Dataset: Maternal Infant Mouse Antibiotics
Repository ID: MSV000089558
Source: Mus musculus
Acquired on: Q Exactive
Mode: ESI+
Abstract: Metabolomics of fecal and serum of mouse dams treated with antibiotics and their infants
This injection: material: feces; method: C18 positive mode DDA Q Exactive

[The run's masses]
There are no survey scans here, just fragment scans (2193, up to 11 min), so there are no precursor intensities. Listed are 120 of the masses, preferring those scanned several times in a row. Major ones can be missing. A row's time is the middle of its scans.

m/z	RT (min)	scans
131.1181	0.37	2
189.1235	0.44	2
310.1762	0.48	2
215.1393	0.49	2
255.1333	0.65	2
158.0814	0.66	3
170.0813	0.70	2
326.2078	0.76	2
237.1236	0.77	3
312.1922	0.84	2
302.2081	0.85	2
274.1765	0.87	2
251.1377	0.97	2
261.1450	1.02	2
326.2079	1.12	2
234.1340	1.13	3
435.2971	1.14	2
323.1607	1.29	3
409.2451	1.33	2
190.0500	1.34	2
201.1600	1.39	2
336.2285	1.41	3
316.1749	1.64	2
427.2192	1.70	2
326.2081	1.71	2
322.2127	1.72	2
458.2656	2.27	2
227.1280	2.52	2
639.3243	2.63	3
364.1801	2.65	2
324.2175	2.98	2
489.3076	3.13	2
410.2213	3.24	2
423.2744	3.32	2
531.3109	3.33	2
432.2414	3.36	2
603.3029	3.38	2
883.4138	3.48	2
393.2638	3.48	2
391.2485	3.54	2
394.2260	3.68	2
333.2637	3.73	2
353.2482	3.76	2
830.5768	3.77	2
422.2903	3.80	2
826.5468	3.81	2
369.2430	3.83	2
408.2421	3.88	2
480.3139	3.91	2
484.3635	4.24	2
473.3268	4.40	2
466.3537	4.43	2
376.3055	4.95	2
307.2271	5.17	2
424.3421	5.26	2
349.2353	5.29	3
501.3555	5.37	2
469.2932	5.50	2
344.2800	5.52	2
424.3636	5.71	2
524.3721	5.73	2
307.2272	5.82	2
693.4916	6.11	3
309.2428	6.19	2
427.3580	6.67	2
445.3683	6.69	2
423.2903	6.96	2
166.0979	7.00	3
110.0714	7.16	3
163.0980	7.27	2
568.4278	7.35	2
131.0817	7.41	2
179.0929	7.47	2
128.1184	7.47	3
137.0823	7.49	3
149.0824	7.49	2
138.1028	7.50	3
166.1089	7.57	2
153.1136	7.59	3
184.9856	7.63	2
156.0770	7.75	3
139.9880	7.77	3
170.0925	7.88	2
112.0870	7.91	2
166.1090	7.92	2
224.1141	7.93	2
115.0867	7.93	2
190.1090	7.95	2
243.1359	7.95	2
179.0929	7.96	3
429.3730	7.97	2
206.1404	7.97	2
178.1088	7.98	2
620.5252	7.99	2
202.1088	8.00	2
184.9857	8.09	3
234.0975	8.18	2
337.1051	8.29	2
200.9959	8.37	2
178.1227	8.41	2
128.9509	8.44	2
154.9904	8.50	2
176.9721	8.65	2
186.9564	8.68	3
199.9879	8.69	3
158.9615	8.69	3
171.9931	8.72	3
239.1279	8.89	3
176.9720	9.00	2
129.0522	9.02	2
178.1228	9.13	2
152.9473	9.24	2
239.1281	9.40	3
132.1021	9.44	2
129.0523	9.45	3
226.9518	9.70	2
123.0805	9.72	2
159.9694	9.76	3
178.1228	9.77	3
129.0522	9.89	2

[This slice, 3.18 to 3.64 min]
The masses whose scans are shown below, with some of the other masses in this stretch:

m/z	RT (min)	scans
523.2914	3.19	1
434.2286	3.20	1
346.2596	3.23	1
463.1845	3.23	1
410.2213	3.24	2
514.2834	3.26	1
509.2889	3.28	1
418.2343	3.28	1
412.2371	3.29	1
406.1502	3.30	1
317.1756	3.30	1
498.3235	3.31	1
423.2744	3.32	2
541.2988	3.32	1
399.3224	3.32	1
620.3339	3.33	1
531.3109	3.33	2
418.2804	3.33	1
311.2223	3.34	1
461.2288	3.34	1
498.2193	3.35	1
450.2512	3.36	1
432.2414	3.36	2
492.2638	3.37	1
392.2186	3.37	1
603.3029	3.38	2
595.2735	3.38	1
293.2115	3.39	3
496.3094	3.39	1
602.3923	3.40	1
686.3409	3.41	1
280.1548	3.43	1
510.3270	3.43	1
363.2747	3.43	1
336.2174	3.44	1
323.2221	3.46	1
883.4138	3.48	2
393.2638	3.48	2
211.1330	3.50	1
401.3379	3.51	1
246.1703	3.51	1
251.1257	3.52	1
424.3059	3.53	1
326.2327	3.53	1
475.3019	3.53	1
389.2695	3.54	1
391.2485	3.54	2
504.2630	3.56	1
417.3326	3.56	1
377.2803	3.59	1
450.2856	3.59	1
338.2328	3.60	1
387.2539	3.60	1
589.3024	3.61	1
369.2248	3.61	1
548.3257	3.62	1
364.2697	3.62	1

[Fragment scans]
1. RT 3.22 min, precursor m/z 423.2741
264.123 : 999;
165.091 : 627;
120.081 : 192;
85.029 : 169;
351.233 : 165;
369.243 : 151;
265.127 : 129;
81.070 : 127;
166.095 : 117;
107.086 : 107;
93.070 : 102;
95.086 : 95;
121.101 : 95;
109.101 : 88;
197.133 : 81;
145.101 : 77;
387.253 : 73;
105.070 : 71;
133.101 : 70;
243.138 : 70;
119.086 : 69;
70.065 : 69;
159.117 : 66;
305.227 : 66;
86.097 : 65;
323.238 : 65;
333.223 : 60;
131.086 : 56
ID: Neutral losses: 3 H2O to 369.243. Fragments with one fitting formula: 165.091 C10H13O2+, 159.117 C12H15+, 145.101 C11H13+, 133.101 C10H13+, 131.086 C10H11+, 120.081 C8H10N+, 119.086 C9H11+, 109.101 C8H13+, 107.086 C8H11+, 105.070 C8H9+, 95.086 C7H11+, 93.070 C7H9+, 86.097 C5H12N+, 85.029 C4H5O2+, 81.070 C6H9+, 70.065 C4H8N+. Often a marker: 120.081 (phenylalanine immonium); isomers are possible.

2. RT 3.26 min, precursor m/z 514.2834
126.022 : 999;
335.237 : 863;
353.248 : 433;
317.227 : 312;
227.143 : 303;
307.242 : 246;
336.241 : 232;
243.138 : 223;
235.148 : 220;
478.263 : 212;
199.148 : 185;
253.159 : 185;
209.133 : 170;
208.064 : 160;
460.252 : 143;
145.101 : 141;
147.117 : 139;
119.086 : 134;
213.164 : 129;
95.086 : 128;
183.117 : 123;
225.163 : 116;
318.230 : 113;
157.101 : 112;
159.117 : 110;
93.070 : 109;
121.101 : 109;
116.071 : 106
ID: Tentatively 7-oxo-taurodeoxycholate, CC(CCC(=O)NCCS(=O)(=O)O)C1CCC2C3C(=O)CC4CC(O)CCC4(C)C3CC(O)C12C (C26H43NO7S, [M+H]+). Class: Steroids and steroid derivatives.
Annotated peaks: 93.070 C7H9+; 95.086 C7H11+; 116.071 C5H10NO2+; 119.086 C9H11+; 126.022 C2H8NO3S+; 145.101 C11H13+; 147.117 C11H15+; 157.101 C12H13+; 159.117 C12H15+; 183.117 C14H15+; 199.148 C15H19+; 208.064 C7H14NO4S+; 209.133 C16H17+; 213.164 C16H21+; 225.163 C17H21+; 227.143 C16H19O+; 235.148 C18H19+; 243.138 C16H19O2+; 253.159 C18H21O+; 307.242 C23H31+; 317.227 C24H29+; 335.237 C24H31O+; 353.248 C24H33O2+; 460.252 C26H38NO4S+ loss of 3 H2O; 478.263 C26H40NO5S+ loss of 2 H2O
Chance of each structure for C26H43NO7S [M+H]+: 7-oxo-taurodeoxycholate, CC(CCC(=O)NCCS(=O)(=O)O)C1CCC2C3C(=O)CC4CC(O)CCC4(C)C3CC(O)C12C, p=0.53; other, p=0.47

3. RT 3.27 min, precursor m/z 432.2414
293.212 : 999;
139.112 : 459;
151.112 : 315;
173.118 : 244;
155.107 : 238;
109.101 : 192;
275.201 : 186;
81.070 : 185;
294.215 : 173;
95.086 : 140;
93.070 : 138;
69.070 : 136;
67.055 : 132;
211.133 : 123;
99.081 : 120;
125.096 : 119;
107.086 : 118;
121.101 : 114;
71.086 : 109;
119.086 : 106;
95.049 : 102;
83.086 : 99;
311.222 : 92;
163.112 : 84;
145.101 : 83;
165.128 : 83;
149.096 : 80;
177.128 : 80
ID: Best ion formula, uncertain: C21H38NO6S+.
Annotated peaks: 67.055 C5H7+; 69.070 C5H9+; 71.086 C5H11+; 81.070 C6H9+; 83.086 C6H11+; 93.070 C7H9+; 95.049 C6H7O+; 95.086 C7H11+; 99.081 C6H11O+; 107.086 C8H11+; 109.101 C8H13+; 119.086 C9H11+; 125.096 C8H13O+; 139.112 C9H15O+; 145.101 C11H13+; 149.096 C10H13O+; 151.112 C10H15O+; 155.107 C9H15O2+; 163.112 C11H15O+; 165.128 C11H17O+; 173.118 C9H17O3+; 177.128 C12H17O+; 211.133 C12H19O3+; 275.201 C18H27O2+; 293.212 C18H29O3+ loss of C3H9NO3S; 311.222 C18H31O4+ loss of C3H7NO2S

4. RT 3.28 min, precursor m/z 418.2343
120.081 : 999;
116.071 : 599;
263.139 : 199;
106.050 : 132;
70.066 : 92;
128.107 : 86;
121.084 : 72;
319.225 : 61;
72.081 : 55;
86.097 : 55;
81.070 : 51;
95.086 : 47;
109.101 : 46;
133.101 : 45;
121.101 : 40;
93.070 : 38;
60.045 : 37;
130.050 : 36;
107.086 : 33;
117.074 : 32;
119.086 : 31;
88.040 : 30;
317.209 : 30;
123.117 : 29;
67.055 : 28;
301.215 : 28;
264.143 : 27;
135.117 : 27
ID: C22H32N3O5+; most likely C22H31N3O5 as [M+H]+. No structure assigned.
Annotated peaks: 70.066 C4H8N+; 72.081 C4H10N+; 81.070 C6H9+; 86.097 C5H12N+; 95.086 C7H11+; 106.050 C3H8NO3+; 109.101 C8H13+; 116.071 C5H10NO2+; 120.081 C8H10N+; 128.107 C7H14NO+; 133.101 C10H13+; 263.139 C14H19N2O3+ loss of C8H13NO2
Chance of each structure for C22H31N3O5 [M+H]+: CCC(C)C(NC(C)=O)C(=O)NC(Cc1ccccc1)C(=O)N1CCCC1C(=O)O (in silico), p=0.11; CC(=O)NC(CC(C)C)C(=O)NC(Cc1ccccc1)C(=O)N1CCCC1C(=O)O (in silico), p=0.10; other, p=0.79

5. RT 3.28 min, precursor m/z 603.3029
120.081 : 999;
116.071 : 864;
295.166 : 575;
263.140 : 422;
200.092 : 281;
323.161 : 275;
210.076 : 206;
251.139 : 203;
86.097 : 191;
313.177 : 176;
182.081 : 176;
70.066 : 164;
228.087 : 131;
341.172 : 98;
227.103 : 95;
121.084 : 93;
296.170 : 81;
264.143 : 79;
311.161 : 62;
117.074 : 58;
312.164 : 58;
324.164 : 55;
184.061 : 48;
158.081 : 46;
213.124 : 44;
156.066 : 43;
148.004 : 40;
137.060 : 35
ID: C30H43N4O9+; most likely C30H42N4O9 as [M+H]+. No structure assigned. Class: Carboxylic acids and derivatives.
Annotated peaks: 70.066 C4H8N+; 86.097 C5H12N+; 116.071 C5H10NO2+; 120.081 C8H10N+; 156.066 C7H10NO3+; 158.081 C7H12NO3+; 182.081 C9H12NO3+; 184.061 C8H10NO4+; 200.092 C9H14NO4+; 210.076 C10H12NO4+; 213.124 C10H17N2O3+; 227.103 C10H15N2O4+; 228.087 C10H14NO5+; 251.139 C13H19N2O3+; 263.140 C14H19N2O3+; 295.166 C15H23N2O4+; 311.161 C15H23N2O5+; 313.177 C15H25N2O5+; 323.161 C16H23N2O5+; 341.172 C16H25N2O6+

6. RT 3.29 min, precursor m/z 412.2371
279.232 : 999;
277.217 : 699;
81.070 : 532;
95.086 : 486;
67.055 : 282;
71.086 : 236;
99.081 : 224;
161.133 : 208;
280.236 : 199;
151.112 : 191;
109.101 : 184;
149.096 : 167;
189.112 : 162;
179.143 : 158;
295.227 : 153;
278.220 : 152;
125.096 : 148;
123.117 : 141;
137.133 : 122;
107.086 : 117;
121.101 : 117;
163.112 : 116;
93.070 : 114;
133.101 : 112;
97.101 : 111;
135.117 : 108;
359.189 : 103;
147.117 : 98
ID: C18H38NO7S+; most likely C18H34O7S as [M+NH4]+. No structure assigned.
Annotated peaks: 67.055 C5H7+; 71.086 C5H11+; 81.070 C6H9+; 93.070 C7H9+; 95.086 C7H11+; 97.101 C7H13+; 99.081 C6H11O+; 107.086 C8H11+; 109.101 C8H13+; 123.117 C9H15+; 125.096 C8H13O+; 133.101 C10H13+; 135.117 C10H15+; 137.133 C10H17+; 147.117 C11H15+; 149.096 C10H13O+; 151.112 C10H15O+; 161.133 C12H17+; 163.112 C11H15O+; 179.143 C12H19O+; 189.112 C9H17O4+; 359.189 C18H31O5S+ loss of 2 H2O + NH3

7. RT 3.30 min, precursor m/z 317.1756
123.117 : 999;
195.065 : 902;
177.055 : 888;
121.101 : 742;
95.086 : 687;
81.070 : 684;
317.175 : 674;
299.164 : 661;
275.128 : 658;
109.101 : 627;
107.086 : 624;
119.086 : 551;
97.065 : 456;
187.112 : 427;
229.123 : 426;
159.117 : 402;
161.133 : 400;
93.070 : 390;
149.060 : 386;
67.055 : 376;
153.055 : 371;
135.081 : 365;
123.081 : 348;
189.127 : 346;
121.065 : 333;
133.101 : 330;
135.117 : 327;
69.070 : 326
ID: Composition C19H25O4+; not identified further.
Annotated peaks: 67.055 C5H7+; 69.070 C5H9+; 81.070 C6H9+; 93.070 C7H9+; 95.086 C7H11+; 97.065 C6H9O+; 107.086 C8H11+; 109.101 C8H13+; 119.086 C9H11+ loss of C10H14O4; 121.065 C8H9O+ loss of C11H16O3; 123.081 C8H11O+ loss of C11H14O3; 123.117 C9H15+ loss of C10H10O4; 133.101 C10H13+ loss of C9H12O4; 135.081 C9H11O+ loss of C10H14O3; 135.117 C10H15+ loss of C9H10O4; 149.060 C9H9O2+ loss of C10H16O2; 153.055 C8H9O3+ loss of C11H16O; 159.117 C12H15+ loss of C7H10O4; 161.133 C12H17+ loss of C7H8O4; 177.055 C10H9O3+ loss of C9H16O; 187.112 C13H15O+ loss of C6H10O3; 189.127 C13H17O+ loss of C6H8O3; 195.065 C10H11O4+ loss of C9H14; 229.123 C15H17O2+ loss of C4H8O2; 275.128 C16H19O4+ loss of C3H6; 299.164 C19H23O3+ loss of H2O; 317.175 precursor

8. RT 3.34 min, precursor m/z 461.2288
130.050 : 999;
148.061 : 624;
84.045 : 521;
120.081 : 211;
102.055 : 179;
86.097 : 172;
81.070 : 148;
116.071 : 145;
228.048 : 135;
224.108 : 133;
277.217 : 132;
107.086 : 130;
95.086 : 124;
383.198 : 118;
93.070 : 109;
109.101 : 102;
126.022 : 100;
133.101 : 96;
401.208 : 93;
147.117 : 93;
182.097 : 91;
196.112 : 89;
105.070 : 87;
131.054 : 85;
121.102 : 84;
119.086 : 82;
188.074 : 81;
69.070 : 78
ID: Best ion formula, uncertain: C24H33N2O7+.
Annotated peaks: 69.070 C5H9+; 81.070 C6H9+; 84.045 C4H6NO+; 86.097 C5H12N+; 93.070 C7H9+; 95.086 C7H11+; 102.055 C4H8NO2+; 105.070 C8H9+; 107.086 C8H11+; 109.101 C8H13+; 116.071 C5H10NO2+; 119.086 C9H11+; 120.081 C8H10N+; 130.050 C5H8NO3+; 133.101 C10H13+; 147.117 C11H15+; 148.061 C5H10NO4+; 182.097 C13H12N+; 196.112 C14H14N+; 224.108 C15H14NO+; 277.217 C18H29O2+ loss of C6H4N2O5; 383.198 C22H27N2O4+ loss of C2H6O3; 401.208 C22H29N2O5+ loss of C2H4O2

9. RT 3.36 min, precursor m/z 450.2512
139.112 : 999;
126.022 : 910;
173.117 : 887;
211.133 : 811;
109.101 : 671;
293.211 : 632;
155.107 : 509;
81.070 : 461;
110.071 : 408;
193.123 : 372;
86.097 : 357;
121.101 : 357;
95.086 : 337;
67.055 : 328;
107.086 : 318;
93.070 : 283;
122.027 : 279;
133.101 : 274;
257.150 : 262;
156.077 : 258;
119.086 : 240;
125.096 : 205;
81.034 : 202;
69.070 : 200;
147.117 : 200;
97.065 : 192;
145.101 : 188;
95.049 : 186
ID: Fragments with one fitting formula: 173.117 C9H17O3+, 156.077 C6H10N3O2+, 155.107 C9H15O2+, 147.117 C11H15+, 145.101 C11H13+, 139.112 C9H15O+, 133.101 C10H13+, 125.096 C8H13O+, 119.086 C9H11+, 110.071 C5H8N3+, 109.101 C8H13+, 107.086 C8H11+, 97.065 C6H9O+, 95.086 C7H11+, 95.049 C6H7O+, 93.070 C7H9+, 86.097 C5H12N+, 81.070 C6H9+, 81.034 C5H5O+, 69.070 C5H9+, 67.055 C5H7+. Often a marker: 110.071 (histidine immonium), 86.097 (leucine or isoleucine immonium); isomers are possible.

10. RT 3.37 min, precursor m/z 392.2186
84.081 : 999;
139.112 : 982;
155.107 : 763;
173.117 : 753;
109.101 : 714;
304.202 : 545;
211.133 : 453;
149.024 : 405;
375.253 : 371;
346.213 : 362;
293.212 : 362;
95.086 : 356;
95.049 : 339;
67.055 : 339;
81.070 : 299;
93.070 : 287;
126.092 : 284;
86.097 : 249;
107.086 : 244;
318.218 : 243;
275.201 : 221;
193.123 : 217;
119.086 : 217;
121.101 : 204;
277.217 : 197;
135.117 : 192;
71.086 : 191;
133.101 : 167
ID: Ion C20H30N3O5+; neutral C20H29N3O5, RDBE 8; structure open.
Annotated peaks: 67.055 C5H7+; 71.086 C5H11+; 81.070 C6H9+; 84.081 C5H10N+; 86.097 C5H12N+; 93.070 C7H9+; 95.049 C6H7O+; 95.086 C7H11+; 107.086 C8H11+; 109.101 C8H13+; 119.086 C9H11+; 126.092 C7H12NO+; 133.101 C10H13+; 135.117 C10H15+; 139.112 C9H15O+; 149.024 C8H5O3+; 155.107 C9H15O2+; 173.117 C9H17O3+; 193.123 C12H17O2+ loss of C8H13N3O3; 211.133 C12H19O3+ loss of C8H11N3O2; 275.201 C18H27O2+ loss of C2H3N3O3; 277.217 C18H29O2+ loss of C2HN3O3; 293.212 C18H29O3+ loss of C2HN3O2; 304.202 C17H26N3O2+ loss of C3H4O3; 318.218 C18H28N3O2+ loss of C2H2O3; 346.213 C19H28N3O3+ loss of CH2O2

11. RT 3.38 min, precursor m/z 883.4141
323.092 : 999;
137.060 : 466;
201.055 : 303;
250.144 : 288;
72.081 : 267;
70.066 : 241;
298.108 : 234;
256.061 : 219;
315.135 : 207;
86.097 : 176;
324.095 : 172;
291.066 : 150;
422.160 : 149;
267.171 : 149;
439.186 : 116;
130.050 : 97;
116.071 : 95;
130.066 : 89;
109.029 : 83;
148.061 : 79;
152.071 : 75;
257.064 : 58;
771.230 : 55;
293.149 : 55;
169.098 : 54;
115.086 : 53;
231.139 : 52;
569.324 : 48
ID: Fragments with one fitting formula: 169.098 C8H13N2O2+, 152.071 C8H10NO2+, 148.061 C5H10NO4+, 137.060 C8H9O2+, 130.066 C9H8N+, 130.050 C5H8NO3+, 116.071 C5H10NO2+, 115.086 C5H11N2O+, 109.029 C6H5O2+, 86.097 C5H12N+, 72.081 C4H10N+, 70.066 C4H8N+. Often a marker: 86.097 (leucine or isoleucine immonium), 70.066 (proline immonium); isomers are possible.

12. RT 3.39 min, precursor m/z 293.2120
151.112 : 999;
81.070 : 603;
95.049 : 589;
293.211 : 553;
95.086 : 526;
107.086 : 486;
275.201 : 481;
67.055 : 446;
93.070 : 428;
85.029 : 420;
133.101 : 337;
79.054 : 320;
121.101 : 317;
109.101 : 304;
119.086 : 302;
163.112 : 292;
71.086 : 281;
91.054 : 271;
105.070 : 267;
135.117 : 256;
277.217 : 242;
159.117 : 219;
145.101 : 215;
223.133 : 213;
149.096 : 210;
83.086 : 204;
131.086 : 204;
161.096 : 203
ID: Composition C18H29O3+; not identified further.
Annotated peaks: 67.055 C5H7+; 71.086 C5H11+; 79.054 C6H7+; 81.070 C6H9+; 83.086 C6H11+; 85.029 C4H5O2+; 91.054 C7H7+; 93.070 C7H9+; 95.049 C6H7O+ loss of C12H22O2; 95.086 C7H11+ loss of C11H18O3; 105.070 C8H9+ loss of C10H20O3; 107.086 C8H11+ loss of C10H18O3; 109.101 C8H13+ loss of C10H16O3; 119.086 C9H11+ loss of C9H18O3; 131.086 C10H11+ loss of C8H18O3; 133.101 C10H13+ loss of C8H16O3; 135.117 C10H15+ loss of C8H14O3; 145.101 C11H13+ loss of C7H16O3; 149.096 C10H13O+ loss of C8H16O2; 151.112 C10H15O+ loss of C8H14O2; 159.117 C12H15+ loss of C6H14O3; 161.096 C11H13O+ loss of C7H16O2; 163.112 C11H15O+ loss of C7H14O2; 223.133 C13H19O3+ loss of C5H10; 275.201 C18H27O2+ loss of H2O; 293.211 precursor

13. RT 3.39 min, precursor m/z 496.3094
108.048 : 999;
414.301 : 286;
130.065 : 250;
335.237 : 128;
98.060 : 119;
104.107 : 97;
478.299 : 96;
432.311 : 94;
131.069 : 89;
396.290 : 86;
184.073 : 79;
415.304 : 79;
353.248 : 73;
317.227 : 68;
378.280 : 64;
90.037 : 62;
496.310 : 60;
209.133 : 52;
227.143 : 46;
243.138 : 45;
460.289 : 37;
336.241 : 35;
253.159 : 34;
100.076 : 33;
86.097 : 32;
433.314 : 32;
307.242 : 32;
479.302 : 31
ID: Composition C27H46NO5S+; not identified further. Class: Steroids and steroid derivatives.
Annotated peaks: 90.037 C3H8NS+; 98.060 C5H8NO+; 104.107 C5H14NO+; 108.048 C3H10NOS+; 130.065 C9H8N+; 209.133 C16H17+; 227.143 C16H19O+; 243.138 C16H19O2+; 317.227 C24H29+; 335.237 C24H31O+; 353.248 C24H33O2+; 378.280 C26H36NO+; 396.290 C26H38NO2+; 414.301 C26H40NO3+; 432.311 C26H42NO4+ loss of CH4OS; 478.299 C27H44NO4S+ loss of H2O; 496.310 precursor

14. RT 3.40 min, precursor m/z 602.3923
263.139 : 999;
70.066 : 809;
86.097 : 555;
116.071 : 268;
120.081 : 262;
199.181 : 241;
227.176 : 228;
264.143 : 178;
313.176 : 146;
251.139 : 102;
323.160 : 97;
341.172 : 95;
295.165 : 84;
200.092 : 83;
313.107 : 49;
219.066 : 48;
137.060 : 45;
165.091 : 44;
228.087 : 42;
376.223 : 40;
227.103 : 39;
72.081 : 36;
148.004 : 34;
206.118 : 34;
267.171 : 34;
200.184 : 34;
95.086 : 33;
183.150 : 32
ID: C32H52N5O6+; most likely C32H51N5O6 as [M+H]+. No structure assigned. Class: Polypeptides.
Annotated peaks: 70.066 C4H8N+; 86.097 C5H12N+; 116.071 C5H10NO2+; 120.081 C8H10N+; 137.060 C8H9O2+; 165.091 C10H13O2+; 199.181 C11H23N2O+; 200.092 C9H14NO4+; 227.176 C12H23N2O2+; 228.087 C10H14NO5+; 251.139 C13H19N2O3+; 263.139 C14H19N2O3+; 295.165 C15H23N2O4+; 313.107 C18H17O5+; 313.176 C15H25N2O5+; 323.160 C16H23N2O5+; 341.172 C16H25N2O6+; 376.223 C20H30N3O4+

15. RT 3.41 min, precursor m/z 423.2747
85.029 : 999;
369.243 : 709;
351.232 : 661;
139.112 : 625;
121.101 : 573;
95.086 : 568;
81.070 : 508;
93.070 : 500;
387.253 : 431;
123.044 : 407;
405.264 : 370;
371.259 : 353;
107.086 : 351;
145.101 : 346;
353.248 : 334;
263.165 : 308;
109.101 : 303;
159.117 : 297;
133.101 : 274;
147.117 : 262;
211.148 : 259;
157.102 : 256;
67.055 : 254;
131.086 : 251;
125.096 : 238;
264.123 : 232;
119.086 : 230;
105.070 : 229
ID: Composition C24H39O6+; not identified further. Class: Steroids and steroid derivatives.
Annotated peaks: 67.055 C5H7+; 81.070 C6H9+; 85.029 C4H5O2+; 93.070 C7H9+; 95.086 C7H11+; 105.070 C8H9+; 107.086 C8H11+; 109.101 C8H13+; 119.086 C9H11+; 123.044 C7H7O2+; 125.096 C8H13O+; 131.086 C10H11+; 133.101 C10H13+; 139.112 C9H15O+; 145.101 C11H13+; 147.117 C11H15+; 157.102 C12H13+; 159.117 C12H15+; 211.148 C16H19+; 263.165 C16H23O3+ loss of C8H16O3; 351.232 C24H31O2+; 369.243 C24H33O3+ loss of 3 H2O; 387.253 C24H35O4+ loss of 2 H2O; 405.264 C24H37O5+ loss of H2O

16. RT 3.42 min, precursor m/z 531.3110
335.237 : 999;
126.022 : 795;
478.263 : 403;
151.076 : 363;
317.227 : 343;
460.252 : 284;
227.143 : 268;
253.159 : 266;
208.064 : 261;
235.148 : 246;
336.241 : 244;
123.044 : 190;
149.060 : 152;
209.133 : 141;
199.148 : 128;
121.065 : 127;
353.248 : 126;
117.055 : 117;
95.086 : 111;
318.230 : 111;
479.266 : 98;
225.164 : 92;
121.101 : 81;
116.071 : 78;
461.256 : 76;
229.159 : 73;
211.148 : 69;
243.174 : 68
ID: Elutes with scan 2, and the two masses fit one molecule, C26H43NO7S, as [M+H]+ there and [M+NH4]+ here. So this ion is probably C26H47N2O7S+.
Annotated peaks: 95.086 C7H11+; 116.071 C5H10NO2+; 117.055 C5H9O3+; 121.065 C8H9O+; 123.044 C7H7O2+; 126.022 C2H8NO3S+; 149.060 C9H9O2+; 151.076 C9H11O2+; 199.148 C15H19+; 208.064 C7H14NO4S+; 211.148 C16H19+; 225.164 C17H21+; 227.143 C16H19O+; 229.159 C16H21O+; 243.174 C17H23O+; 460.252 C26H38NO4S+; 478.263 C26H40NO5S+ loss of 2 H2O + NH3

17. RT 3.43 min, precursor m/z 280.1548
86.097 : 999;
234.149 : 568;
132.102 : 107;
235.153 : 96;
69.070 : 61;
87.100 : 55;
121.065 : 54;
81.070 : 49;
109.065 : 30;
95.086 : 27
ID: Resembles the [M+H]+ spectrum of a known compound (CCC(C)C(NC(=O)CCc1ccccc1)C(=O)O, m/z 264.1594); the precursor differs by +O. So [M+H]+ of C15H21NO4. The scaffold is a hypothesis.
Annotated peaks: 69.070 C5H9+; 86.097 C5H12N+ loss of C10H10O4; 121.065 C8H9O+ loss of C7H13NO3; 132.102 C6H14NO2+ loss of C9H8O2; 234.149 C14H20NO2+ loss of CH2O2

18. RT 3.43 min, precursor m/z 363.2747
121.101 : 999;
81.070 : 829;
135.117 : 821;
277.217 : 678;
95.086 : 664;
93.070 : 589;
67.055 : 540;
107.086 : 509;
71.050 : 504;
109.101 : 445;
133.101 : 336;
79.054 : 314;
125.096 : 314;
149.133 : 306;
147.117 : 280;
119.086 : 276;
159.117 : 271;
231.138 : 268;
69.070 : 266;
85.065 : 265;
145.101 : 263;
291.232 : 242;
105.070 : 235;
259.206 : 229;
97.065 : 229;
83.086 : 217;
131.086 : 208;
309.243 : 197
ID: C19H39O6+; most likely C19H38O6 as [M+H]+. No structure assigned. Class: Fatty Acyls.
Annotated peaks: 67.055 C5H7+; 69.070 C5H9+; 71.050 C4H7O+; 79.054 C6H7+; 81.070 C6H9+; 83.086 C6H11+; 85.065 C5H9O+; 93.070 C7H9+; 95.086 C7H11+; 97.065 C6H9O+; 105.070 C8H9+; 107.086 C8H11+; 109.101 C8H13+; 119.086 C9H11+; 125.096 C8H13O+; 131.086 C10H11+; 133.101 C10H13+; 135.117 C10H15+; 145.101 C11H13+; 147.117 C11H15+; 149.133 C11H17+; 159.117 C12H15+; 259.206 C18H27O+; 277.217 C18H29O2+; 291.232 C19H31O2+; 309.243 C19H33O3+ loss of 3 H2O

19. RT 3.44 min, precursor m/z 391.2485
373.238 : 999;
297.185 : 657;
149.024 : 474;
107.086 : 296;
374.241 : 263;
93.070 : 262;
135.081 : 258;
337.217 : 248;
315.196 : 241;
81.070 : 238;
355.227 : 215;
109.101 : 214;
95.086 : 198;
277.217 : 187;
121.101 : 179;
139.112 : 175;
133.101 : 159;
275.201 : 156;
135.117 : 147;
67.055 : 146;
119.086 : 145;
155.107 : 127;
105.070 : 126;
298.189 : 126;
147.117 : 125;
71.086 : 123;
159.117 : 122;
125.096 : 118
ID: Composition C23H35O5+; not identified further.
Annotated peaks: 67.055 C5H7+; 71.086 C5H11+; 81.070 C6H9+; 93.070 C7H9+; 95.086 C7H11+; 105.070 C8H9+; 107.086 C8H11+; 109.101 C8H13+; 119.086 C9H11+; 125.096 C8H13O+; 133.101 C10H13+; 135.081 C9H11O+; 135.117 C10H15+; 139.112 C9H15O+; 147.117 C11H15+; 149.024 C8H5O3+; 155.107 C9H15O2+; 159.117 C12H15+; 275.201 C18H27O2+ loss of C5H8O3; 277.217 C18H29O2+ loss of C5H6O3; 297.185 C20H25O2+; 315.196 C20H27O3+ loss of C3H8O2; 337.217 C23H29O2+ loss of 3 H2O; 355.227 C23H31O3+ loss of 2 H2O; 373.238 C23H33O4+ loss of H2O

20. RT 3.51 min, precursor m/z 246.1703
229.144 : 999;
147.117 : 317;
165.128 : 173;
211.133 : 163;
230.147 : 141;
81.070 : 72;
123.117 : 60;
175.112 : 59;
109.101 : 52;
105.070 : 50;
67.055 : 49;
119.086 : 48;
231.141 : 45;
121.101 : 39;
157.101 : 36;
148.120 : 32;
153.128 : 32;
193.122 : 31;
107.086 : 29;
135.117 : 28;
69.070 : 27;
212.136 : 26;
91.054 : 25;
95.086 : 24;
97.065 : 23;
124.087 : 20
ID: Composition C12H24NO4+; not identified further. Class: Fatty Acyls.
Annotated peaks: 67.055 C5H7+ loss of C7H17NO4; 81.070 C6H9+ loss of C6H15NO4; 105.070 C8H9+; 109.101 C8H13+ loss of C4H11NO4; 119.086 C9H11+; 123.117 C9H15+ loss of C3H9NO4; 147.117 C11H15+; 165.128 C11H17O+; 175.112 C12H15O+; 211.133 C12H19O3+ loss of H2O + NH3; 229.144 C12H21O4+ loss of NH3

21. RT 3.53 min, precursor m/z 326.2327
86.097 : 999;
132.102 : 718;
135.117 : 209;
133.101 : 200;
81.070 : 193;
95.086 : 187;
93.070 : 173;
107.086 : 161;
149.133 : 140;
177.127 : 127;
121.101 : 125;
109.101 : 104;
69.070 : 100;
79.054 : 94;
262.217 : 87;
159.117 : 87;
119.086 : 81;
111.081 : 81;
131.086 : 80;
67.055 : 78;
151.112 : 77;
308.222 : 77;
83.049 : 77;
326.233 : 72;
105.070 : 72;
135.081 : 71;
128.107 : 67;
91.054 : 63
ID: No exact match. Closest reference: JA-L-Ile, CCC=CCC1C(=O)CCC1CC(=O)NC(C(=O)O)C(C)CC ([M+H]+ 324.2169), shifted by +2.0157 (+H2). Formula C18H31NO4, [M+H]+. The link is tentative.
Annotated peaks: 67.055 C5H7+; 69.070 C5H9+; 79.054 C6H7+; 81.070 C6H9+; 83.049 C5H7O+; 86.097 C5H12N+; 91.054 C7H7+; 93.070 C7H9+; 95.086 C7H11+; 105.070 C8H9+; 107.086 C8H11+; 109.101 C8H13+; 111.081 C7H11O+; 119.086 C9H11+; 128.107 C7H14NO+ loss of C11H18O3; 131.086 C10H11+; 132.102 C6H14NO2+ loss of C12H18O2; 133.101 C10H13+ loss of C8H19NO4; 135.117 C10H15+ loss of C8H17NO4; 149.133 C11H17+ loss of C7H15NO4; 151.112 C10H15O+ loss of C8H17NO3; 177.127 C12H17O+ loss of C6H15NO3; 262.217 C17H28NO+ loss of CH2O2 + H2O; 308.222 C18H30NO3+ loss of H2O; 326.233 precursor

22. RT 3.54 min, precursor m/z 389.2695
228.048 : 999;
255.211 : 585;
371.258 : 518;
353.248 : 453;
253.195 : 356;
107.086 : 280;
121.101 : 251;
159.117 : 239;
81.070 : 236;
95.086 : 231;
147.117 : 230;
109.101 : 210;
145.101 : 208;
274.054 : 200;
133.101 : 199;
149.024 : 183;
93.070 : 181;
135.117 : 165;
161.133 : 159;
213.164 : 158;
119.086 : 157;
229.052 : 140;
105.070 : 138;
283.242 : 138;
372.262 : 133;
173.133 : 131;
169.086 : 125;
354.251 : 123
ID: Composition C24H37O4+; not identified further.
Annotated peaks: 81.070 C6H9+; 93.070 C7H9+; 95.086 C7H11+; 105.070 C8H9+; 107.086 C8H11+; 109.101 C8H13+; 119.086 C9H11+; 133.101 C10H13+; 135.117 C10H15+; 145.101 C11H13+; 147.117 C11H15+; 149.024 C8H5O3+; 159.117 C12H15+; 161.133 C12H17+; 169.086 C9H13O3+; 173.133 C13H17+; 213.164 C16H21+ loss of C8H16O4; 253.195 C19H25+ loss of C5H12O4; 255.211 C19H27+ loss of C5H10O4; 283.242 C21H31+ loss of C3H6O4; 353.248 C24H33O2+ loss of 2 H2O; 371.258 C24H35O3+ loss of H2O

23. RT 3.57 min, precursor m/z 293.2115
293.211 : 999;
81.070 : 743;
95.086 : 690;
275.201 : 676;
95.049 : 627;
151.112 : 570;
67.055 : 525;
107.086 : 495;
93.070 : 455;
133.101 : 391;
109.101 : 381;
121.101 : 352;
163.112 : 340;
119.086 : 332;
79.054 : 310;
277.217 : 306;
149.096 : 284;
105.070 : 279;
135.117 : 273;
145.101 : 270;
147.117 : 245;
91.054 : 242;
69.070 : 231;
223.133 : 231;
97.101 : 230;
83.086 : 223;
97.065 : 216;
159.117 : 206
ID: Composition C18H29O3+; not identified further. Class: Fatty Acyls.
Annotated peaks: 67.055 C5H7+; 69.070 C5H9+; 79.054 C6H7+; 81.070 C6H9+; 83.086 C6H11+; 91.054 C7H7+; 93.070 C7H9+; 95.049 C6H7O+ loss of C12H22O2; 95.086 C7H11+ loss of C11H18O3; 97.065 C6H9O+ loss of C12H20O2; 97.101 C7H13+ loss of C11H16O3; 105.070 C8H9+ loss of C10H20O3; 107.086 C8H11+ loss of C10H18O3; 109.101 C8H13+ loss of C10H16O3; 119.086 C9H11+ loss of C9H18O3; 133.101 C10H13+ loss of C8H16O3; 135.117 C10H15+ loss of C8H14O3; 145.101 C11H13+ loss of C7H16O3; 147.117 C11H15+ loss of C7H14O3; 149.096 C10H13O+ loss of C8H16O2; 151.112 C10H15O+ loss of C8H14O2; 159.117 C12H15+ loss of C6H14O3; 163.112 C11H15O+ loss of C7H14O2; 223.133 C13H19O3+ loss of C5H10; 275.201 C18H27O2+ loss of H2O; 293.211 precursor

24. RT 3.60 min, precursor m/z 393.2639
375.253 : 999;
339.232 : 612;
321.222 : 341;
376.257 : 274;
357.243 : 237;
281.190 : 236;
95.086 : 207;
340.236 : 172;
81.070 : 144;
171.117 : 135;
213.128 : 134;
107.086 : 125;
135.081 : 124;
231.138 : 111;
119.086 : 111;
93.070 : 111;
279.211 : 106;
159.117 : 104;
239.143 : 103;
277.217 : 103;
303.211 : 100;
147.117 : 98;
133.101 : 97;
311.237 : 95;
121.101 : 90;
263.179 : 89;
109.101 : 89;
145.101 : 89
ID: Composition C23H37O5+; not identified further.
Annotated peaks: 81.070 C6H9+; 93.070 C7H9+; 95.086 C7H11+; 107.086 C8H11+; 109.101 C8H13+; 119.086 C9H11+; 133.101 C10H13+; 135.081 C9H11O+; 145.101 C11H13+; 147.117 C11H15+; 159.117 C12H15+; 171.117 C13H15+; 213.128 C15H17O+; 231.138 C15H19O2+ loss of C8H18O3; 263.179 C20H23+; 277.217 C18H29O2+ loss of C5H8O3; 279.211 C21H27+; 281.190 C20H25O+; 303.211 C23H27+; 311.237 C22H31O+; 321.222 C23H29O+; 339.232 C23H31O2+ loss of 3 H2O; 357.243 C23H33O3+ loss of 2 H2O; 375.253 C23H35O4+ loss of H2O

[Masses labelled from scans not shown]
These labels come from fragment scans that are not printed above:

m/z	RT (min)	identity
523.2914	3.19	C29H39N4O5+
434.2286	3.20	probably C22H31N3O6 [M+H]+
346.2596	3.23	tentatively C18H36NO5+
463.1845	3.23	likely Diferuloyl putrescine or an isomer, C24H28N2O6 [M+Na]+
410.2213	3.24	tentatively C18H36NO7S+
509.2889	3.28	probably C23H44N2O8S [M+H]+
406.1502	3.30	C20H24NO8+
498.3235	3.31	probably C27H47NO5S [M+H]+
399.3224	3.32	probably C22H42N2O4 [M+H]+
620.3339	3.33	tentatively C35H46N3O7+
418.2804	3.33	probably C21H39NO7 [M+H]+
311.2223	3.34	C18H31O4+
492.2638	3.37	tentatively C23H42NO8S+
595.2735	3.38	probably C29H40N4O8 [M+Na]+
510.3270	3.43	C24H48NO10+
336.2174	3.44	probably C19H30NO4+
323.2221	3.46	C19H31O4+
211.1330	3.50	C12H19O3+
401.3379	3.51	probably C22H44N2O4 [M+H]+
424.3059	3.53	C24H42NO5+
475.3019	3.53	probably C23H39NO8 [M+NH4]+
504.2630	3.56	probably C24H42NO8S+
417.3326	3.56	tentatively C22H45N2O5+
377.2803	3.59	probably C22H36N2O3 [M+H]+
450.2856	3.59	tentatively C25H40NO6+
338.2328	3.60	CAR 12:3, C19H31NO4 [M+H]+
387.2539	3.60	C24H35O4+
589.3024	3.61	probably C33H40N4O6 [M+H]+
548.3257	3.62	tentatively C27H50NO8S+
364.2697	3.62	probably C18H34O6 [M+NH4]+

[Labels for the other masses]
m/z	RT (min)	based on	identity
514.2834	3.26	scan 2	tentatively 7-oxo-taurodeoxycholate, C26H43NO7S [M+H]+
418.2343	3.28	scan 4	probably C22H31N3O5 [M+H]+
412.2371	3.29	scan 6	probably C18H34O7S [M+NH4]+
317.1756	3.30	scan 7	C19H25O4+
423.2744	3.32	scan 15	C24H39O6+
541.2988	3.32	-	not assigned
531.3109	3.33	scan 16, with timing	probably [M+NH4]+ of the molecule that gives 514.2834 (tentatively 7-oxo-taurodeoxycholate)
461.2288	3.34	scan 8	tentatively C24H33N2O7+
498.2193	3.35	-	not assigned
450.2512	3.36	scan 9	not assigned
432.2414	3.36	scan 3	tentatively C21H38NO6S+
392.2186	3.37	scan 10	C20H30N3O5+
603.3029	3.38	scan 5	probably C30H42N4O9 [M+H]+
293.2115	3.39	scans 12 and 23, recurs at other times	C18H29O3+ (perhaps background, or a peak's tail)
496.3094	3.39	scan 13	C27H46NO5S+
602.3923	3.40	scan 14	probably C32H51N5O6 [M+H]+
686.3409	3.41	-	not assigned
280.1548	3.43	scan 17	probably C15H21NO4 [M+H]+
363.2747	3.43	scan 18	probably C19H38O6 [M+H]+
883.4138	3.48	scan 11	not assigned
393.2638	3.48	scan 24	C23H37O5+
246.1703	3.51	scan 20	C12H24NO4+
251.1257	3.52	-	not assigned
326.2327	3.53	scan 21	probably C18H31NO4 [M+H]+
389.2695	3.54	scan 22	C24H37O4+
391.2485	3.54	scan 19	C23H35O5+
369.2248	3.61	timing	probably [M+Na]+ of the molecule that gives 364.2697 (C18H34O6)

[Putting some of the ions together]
- At 3.26 min, 2 masses probably come from one molecule, tentatively 7-oxo-taurodeoxycholate (C26H43NO7S): 514.2834 [M+H]+ and 531.3109 [M+NH4]+.
- At 3.62 min, 2 masses probably come from one molecule, C18H34O6: 364.2697 [M+NH4]+ and 369.2248 [M+Na]+.